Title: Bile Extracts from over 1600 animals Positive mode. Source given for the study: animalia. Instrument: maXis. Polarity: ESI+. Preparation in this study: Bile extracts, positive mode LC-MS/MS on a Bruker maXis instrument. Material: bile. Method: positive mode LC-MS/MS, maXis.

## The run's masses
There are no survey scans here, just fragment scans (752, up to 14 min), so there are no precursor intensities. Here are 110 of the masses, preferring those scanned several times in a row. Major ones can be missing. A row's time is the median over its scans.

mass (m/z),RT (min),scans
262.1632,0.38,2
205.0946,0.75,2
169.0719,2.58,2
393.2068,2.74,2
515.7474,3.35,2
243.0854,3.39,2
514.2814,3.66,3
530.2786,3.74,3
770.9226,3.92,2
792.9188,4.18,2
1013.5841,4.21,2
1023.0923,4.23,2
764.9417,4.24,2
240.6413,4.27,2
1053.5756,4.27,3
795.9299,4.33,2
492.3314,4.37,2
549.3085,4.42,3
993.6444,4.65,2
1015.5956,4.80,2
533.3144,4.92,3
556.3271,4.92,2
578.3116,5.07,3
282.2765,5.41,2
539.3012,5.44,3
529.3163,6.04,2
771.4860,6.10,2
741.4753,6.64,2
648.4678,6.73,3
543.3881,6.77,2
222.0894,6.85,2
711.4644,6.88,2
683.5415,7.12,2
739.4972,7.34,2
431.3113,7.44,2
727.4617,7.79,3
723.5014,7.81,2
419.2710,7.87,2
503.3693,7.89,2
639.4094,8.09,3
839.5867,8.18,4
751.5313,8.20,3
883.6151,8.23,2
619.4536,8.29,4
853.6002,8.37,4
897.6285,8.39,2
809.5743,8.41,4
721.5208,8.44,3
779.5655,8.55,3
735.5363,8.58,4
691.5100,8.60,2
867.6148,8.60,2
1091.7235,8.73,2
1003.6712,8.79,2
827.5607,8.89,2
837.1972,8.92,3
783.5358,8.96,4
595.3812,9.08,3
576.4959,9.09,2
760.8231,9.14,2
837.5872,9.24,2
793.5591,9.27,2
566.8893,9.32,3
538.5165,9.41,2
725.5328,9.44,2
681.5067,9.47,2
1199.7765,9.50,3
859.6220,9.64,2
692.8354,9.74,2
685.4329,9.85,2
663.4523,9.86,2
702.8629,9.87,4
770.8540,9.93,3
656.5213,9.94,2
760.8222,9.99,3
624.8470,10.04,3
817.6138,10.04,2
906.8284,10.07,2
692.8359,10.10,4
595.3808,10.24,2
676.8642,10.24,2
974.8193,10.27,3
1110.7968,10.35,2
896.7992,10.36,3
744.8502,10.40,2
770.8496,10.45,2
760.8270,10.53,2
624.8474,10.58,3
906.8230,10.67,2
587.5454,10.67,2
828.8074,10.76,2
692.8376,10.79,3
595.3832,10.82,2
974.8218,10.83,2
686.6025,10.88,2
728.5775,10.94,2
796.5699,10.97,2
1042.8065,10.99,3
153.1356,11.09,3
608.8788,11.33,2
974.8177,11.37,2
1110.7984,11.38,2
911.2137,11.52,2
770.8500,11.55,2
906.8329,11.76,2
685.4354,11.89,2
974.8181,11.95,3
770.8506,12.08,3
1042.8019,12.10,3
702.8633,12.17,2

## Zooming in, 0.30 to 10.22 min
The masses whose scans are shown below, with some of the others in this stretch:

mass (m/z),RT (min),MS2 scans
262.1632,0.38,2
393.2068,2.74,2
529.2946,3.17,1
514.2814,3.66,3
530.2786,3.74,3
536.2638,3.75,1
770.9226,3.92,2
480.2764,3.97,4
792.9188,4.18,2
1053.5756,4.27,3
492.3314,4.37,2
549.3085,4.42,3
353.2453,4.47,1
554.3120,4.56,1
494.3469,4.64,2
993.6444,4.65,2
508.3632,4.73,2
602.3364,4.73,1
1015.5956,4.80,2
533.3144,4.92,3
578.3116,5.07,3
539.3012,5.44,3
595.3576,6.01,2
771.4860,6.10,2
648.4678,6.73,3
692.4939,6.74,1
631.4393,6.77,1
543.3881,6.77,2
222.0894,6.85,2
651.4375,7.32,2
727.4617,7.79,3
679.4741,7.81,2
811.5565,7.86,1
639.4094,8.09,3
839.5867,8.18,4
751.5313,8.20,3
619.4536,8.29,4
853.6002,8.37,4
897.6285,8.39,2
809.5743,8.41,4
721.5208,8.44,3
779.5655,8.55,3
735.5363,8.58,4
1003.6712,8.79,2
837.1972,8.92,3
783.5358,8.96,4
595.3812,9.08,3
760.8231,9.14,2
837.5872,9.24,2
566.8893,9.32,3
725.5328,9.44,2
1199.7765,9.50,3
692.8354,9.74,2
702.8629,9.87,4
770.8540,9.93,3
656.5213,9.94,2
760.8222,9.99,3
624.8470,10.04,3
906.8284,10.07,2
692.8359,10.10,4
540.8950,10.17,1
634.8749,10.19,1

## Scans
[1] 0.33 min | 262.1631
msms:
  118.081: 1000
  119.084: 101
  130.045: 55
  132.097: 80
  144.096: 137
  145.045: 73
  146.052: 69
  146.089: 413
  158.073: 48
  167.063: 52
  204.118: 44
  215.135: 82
Ion formula C12H24NO5+; adduct and structure open. This scan alone may not settle the call. Some main peaks are unassigned, so the spectrum may be mixed.

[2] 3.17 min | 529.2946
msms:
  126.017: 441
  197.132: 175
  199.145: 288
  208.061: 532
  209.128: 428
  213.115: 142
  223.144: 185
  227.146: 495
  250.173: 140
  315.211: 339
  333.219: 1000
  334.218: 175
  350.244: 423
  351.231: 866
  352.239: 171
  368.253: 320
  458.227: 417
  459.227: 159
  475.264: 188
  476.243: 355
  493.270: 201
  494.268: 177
Ion formula probably C26H45N2O7S+. Estimated probability 0.54. Likely class: Steroids and steroid derivatives.
Peak formulas, by exact mass: 126.017 C5H4NO3+ | 197.132 C15H17+ | 199.145 C10H19N2O2+ | 209.128 C11H17N2O2+ | 223.144 C12H19N2O2+ | 227.146 C13H23OS+ | 459.227 C25H35N2O4S+ | 475.264 C26H39N2O4S+ | 476.243 C26H38NO5S+ | 493.270 C26H41N2O5S+

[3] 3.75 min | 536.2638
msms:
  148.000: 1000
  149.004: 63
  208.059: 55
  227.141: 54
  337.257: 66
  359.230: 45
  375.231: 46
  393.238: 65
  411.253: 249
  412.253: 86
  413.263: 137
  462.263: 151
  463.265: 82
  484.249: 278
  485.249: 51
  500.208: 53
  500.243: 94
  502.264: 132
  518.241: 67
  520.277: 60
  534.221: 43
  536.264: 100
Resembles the [M+Na]+ spectrum of Taurocholic acid (CC(CCC(=O)NCCS(=O)(=O)O)C1CCC2C3C(O)CC4CC(O)CCC4(C)C3CC(O)C12C, m/z 538.2809); the precursor differs by -H2. Formula C26H43NO7S, [M+Na]+. Suggests two fewer hydrogens (one more ring or double bond). The scaffold is a hypothesis.
Peak formulas, by exact mass: 148.000 C5H3NNaO3+ | 413.263 C24H38NaO4+ | 462.263 C24H41NNaO4S+ | 536.264 precursor

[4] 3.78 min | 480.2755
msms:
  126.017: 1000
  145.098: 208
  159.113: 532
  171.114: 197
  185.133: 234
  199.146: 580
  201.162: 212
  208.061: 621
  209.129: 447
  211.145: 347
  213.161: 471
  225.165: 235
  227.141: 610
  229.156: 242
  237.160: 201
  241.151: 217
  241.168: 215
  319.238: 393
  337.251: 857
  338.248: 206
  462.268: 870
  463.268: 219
Ion formula C26H42NO5S+; adduct and structure open. Estimated probability 1.00. Likely class: Steroids and steroid derivatives.
Peak formulas, by exact mass: 126.017 C5H4NO3+ | 185.133 C14H17+ | 199.146 C15H19+ | 201.162 C15H21+ | 208.061 C10H10NO4+ | 211.145 C16H19+ | 213.161 C16H21+ | 227.141 C16H19O+ | 229.156 C16H21O+ | 337.251 C24H33O+ | 462.268 C26H40NO4S+

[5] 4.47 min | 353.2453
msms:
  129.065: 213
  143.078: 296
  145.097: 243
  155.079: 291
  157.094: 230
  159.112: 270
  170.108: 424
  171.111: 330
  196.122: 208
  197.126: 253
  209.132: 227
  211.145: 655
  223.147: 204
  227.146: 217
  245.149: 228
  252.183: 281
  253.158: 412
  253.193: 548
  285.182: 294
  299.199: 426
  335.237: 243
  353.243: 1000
Ion formula C24H33O2+; adduct and structure open. This scan alone may not settle the call. Some main peaks are unassigned, so the spectrum may be mixed.

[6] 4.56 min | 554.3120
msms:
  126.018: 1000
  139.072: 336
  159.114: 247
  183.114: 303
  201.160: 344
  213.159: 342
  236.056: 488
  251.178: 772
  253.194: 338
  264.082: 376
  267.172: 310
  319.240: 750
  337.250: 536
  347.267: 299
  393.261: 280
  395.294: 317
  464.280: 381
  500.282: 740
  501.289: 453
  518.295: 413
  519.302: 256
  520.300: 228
Ion formula probably C29H48NO7S+. Estimated probability 0.79.
Peak formulas, by exact mass: 126.018 C5H4NO3+ | 251.178 C19H23+ | 253.194 C19H25+ | 267.172 C19H23O+ | 337.250 C24H33O+ | 500.282 C29H42NO4S+ | 501.289 C26H45O7S+ | 518.295 C29H44NO5S+

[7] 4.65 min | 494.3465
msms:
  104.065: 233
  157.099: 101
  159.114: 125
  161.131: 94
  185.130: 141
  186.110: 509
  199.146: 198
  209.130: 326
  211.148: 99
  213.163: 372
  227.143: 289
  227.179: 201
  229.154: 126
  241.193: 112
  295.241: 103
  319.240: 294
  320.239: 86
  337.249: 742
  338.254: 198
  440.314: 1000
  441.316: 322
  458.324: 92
Ion formula C28H48NO6+; adduct and structure open. Estimated probability 1.00. Likely class: Steroids and steroid derivatives.
Peak formulas, by exact mass: 157.099 C12H13+ | 161.131 C12H17+ | 186.110 C9H16NO3+ | 199.146 C15H19+ | 211.148 C16H19+ | 213.163 C16H21+ | 227.143 C16H19O+ | 227.179 C17H23+ | 241.193 C18H25+ | 320.239 C16H34NO5+ | 440.314 C28H42NO3+ | 458.324 C28H44NO4+

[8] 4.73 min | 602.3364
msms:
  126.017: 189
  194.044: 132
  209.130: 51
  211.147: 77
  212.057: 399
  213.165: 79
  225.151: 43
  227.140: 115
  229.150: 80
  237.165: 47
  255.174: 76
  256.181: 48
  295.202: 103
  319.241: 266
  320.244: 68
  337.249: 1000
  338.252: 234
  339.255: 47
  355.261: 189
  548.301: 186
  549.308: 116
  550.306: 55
Ion C30H52NO9S+; neutral C30H51NO9S, RDBE 6; structure open.
Peak formulas, by exact mass: 126.017 C5H4NO3+ | 194.044 C9H8NO4+ | 211.147 C16H19+ | 227.140 C16H19O+ | 295.202 C21H27O+ | 355.261 C24H35O2+ | 548.301 C30H46NO6S+ | 549.308 C27H49O9S+

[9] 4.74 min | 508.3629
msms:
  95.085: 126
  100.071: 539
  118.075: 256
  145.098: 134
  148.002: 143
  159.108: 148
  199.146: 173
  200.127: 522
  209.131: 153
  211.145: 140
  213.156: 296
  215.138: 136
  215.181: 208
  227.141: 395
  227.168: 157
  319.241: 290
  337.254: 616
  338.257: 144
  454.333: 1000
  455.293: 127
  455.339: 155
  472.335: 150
Ion formula C29H50NO6+; adduct and structure open. Estimated probability 0.96. Likely class: Steroids and steroid derivatives.
Peak formulas, by exact mass: 95.085 C7H11+ | 199.146 C15H19+ | 200.127 C10H18NO3+ | 209.131 C16H17+ | 215.181 C16H23+ | 227.141 C16H19O+ | 337.254 C17H37O6+ | 454.333 C29H44NO3+ | 455.339 C26H47O6+

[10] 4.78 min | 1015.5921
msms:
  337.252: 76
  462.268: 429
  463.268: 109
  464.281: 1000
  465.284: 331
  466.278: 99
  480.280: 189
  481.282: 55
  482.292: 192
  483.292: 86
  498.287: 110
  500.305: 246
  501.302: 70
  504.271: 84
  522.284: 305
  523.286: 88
C54H88NaO16+; most likely C27H44O8 as [2M+Na]+. No structure assigned. Another ion of the same compound would help confirm this. Estimated probability 0.71.

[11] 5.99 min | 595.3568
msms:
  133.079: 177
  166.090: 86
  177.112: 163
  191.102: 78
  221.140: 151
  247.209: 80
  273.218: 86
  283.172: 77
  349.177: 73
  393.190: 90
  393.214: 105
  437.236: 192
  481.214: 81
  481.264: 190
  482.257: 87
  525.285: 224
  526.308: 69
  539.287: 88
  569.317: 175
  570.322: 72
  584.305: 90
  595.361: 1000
Ion formula probably C34H52NaO7+. Another ion of the same compound would help confirm this.

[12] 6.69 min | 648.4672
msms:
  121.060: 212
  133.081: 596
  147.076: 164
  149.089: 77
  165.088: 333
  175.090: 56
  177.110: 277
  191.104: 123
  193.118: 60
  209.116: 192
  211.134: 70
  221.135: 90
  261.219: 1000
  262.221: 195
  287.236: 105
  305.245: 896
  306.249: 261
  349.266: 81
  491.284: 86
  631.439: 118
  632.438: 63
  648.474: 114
C34H66NO10+; most likely C34H62O10 as [M+NH4]+. No structure assigned. Estimated probability 0.96.
Peak formulas, by exact mass: 209.116 C12H17O3+ | 211.134 C12H19O3+ | 261.219 C18H29O+ | 287.236 C20H31O+ | 305.245 C20H33O2+ | 491.284 C24H43O10+ | 631.439 C34H63O10+ | 632.438 C33H62NO10+ | 648.474 precursor

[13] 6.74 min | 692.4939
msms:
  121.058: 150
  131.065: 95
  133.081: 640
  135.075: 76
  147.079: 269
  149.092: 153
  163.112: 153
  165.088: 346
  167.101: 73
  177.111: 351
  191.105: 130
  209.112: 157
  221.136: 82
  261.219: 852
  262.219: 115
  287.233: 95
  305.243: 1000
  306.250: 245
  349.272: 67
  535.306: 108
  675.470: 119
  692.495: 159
Ion formula probably C36H70NO11+. This scan alone may not settle the call. Some main peaks are unassigned, so the spectrum may be mixed.

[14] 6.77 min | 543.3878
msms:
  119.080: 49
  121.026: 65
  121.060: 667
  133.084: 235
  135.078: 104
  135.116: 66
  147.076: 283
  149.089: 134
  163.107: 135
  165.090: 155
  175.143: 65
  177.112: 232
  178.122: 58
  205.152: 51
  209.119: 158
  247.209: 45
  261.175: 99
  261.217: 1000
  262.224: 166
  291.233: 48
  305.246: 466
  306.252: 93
Ion formula probably C30H55O8+. Another ion of the same compound would help confirm this. Some main peaks are unassigned, so the spectrum may be mixed.

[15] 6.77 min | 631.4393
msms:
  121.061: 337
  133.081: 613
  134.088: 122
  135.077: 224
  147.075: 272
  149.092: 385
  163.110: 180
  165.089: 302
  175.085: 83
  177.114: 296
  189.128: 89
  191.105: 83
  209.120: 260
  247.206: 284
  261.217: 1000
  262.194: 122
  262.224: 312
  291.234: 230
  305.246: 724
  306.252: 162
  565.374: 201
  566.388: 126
Elutes with scan 12, and together they fit one molecule, C34H62O10, as [M+NH4]+ there and [M+H]+ here. The ion is then C34H63O10+.

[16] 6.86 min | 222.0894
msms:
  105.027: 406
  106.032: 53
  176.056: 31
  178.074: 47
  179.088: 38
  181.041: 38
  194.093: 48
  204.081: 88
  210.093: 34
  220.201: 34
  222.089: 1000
Precursor loses H2O to 204.081, CO to 194.093. No formula scored well. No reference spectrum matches.

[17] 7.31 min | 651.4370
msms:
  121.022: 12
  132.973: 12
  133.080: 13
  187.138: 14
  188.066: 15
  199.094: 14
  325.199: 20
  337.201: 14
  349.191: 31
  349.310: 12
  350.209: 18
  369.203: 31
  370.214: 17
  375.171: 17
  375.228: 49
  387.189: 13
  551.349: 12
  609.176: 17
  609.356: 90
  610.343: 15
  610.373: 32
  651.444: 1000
Ion formula probably C42H60NaO4+. Another ion of the same compound would help confirm this.

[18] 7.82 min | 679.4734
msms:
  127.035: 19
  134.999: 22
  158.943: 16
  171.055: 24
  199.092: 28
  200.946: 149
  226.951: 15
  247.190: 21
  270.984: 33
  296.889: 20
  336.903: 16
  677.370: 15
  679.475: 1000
Likely the lipid SM 33:6;O2 (C38H67N2O6P, [M+H]+). This scan alone may not settle the call. Estimated probability 0.71.

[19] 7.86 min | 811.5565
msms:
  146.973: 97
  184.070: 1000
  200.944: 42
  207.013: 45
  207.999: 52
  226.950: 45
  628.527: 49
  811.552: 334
C44H80N2O9P+; most likely C44H76NO9P as [M+NH4]+. No structure assigned. Estimated probability 0.75.
Peak formulas, by exact mass: 200.944 C2H2O9P+ | 207.999 C5H7NO6P+ | 811.552 precursor

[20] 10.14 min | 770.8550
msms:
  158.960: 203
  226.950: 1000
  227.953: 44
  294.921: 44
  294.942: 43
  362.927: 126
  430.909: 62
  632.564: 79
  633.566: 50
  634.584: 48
Likely salt cluster ion. This scan alone may not settle the call. Estimated probability 0.76.

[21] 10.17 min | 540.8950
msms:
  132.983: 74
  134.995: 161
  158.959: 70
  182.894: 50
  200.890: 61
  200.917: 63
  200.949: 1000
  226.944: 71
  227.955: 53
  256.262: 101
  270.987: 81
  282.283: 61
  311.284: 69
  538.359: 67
Likely inorganic or metal-containing ion. This scan alone may not settle the call. Estimated probability 0.72.

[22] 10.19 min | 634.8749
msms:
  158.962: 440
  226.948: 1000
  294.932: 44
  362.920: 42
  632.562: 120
Likely salt cluster ion. Estimated probability 0.80.

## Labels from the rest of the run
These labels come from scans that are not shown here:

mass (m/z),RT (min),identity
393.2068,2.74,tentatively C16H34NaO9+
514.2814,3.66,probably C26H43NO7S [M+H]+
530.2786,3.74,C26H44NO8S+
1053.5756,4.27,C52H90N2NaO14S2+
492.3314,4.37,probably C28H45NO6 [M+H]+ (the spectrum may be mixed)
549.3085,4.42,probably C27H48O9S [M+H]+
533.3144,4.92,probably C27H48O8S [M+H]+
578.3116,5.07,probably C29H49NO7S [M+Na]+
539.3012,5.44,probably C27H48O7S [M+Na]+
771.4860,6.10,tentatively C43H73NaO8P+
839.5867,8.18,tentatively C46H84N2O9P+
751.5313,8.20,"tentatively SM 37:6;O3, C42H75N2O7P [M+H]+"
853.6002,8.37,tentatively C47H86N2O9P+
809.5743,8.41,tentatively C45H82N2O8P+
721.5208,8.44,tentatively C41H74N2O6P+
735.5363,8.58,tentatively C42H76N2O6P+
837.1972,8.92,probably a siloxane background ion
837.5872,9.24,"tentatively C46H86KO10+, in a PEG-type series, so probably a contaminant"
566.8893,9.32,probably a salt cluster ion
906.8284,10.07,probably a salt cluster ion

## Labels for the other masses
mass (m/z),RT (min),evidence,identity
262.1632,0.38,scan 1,probably C12H24NO5+ (the spectrum may be mixed)
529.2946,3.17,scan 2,tentatively C26H45N2O7S+
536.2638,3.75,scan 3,probably C26H43NO7S [M+Na]+
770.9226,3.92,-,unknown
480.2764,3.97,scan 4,C26H42NO5S+
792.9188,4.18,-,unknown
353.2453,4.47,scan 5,probably C24H33O2+ (the spectrum may be mixed)
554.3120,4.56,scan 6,tentatively C29H48NO7S+
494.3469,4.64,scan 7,C28H48NO6+
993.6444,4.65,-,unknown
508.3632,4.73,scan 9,C29H50NO6+
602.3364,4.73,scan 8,C30H52NO9S+
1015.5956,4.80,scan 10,probably C27H44O8 [2M+Na]+
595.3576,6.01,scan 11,"tentatively C34H52NaO7+, in a PEG-type series, so probably a contaminant"
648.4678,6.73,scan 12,probably C34H62O10 [M+NH4]+
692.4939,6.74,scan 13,tentatively C36H70NO11+ (the spectrum may be mixed)
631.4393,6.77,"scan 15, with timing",probably [M+H]+ of the molecule that gives 648.4678 (C34H62O10)
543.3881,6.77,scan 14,tentatively C30H55O8+ (the spectrum may be mixed)
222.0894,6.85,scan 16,unknown
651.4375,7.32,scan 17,tentatively C42H60NaO4+
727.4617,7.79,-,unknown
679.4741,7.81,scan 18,"likely SM 33:6;O2, C38H67N2O6P [M+H]+"
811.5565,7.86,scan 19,probably C44H76NO9P [M+NH4]+
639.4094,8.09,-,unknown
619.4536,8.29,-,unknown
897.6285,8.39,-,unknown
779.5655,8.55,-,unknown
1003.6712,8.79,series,"likely an ethoxylated polymer, one of a series 44.026 Da apart in neutral mass"
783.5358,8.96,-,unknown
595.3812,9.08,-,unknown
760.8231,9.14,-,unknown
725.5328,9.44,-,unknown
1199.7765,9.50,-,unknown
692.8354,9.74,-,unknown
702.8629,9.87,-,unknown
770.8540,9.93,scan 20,probably a salt cluster ion
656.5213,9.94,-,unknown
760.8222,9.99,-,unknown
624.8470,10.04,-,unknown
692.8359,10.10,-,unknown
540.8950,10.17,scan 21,probably an inorganic or metal-containing ion
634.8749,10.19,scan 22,probably a salt cluster ion

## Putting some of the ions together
- At 6.73 min, 2 masses probably come from one molecule, C34H62O10: 648.4678 [M+NH4]+ and 631.4393 [M+H]+.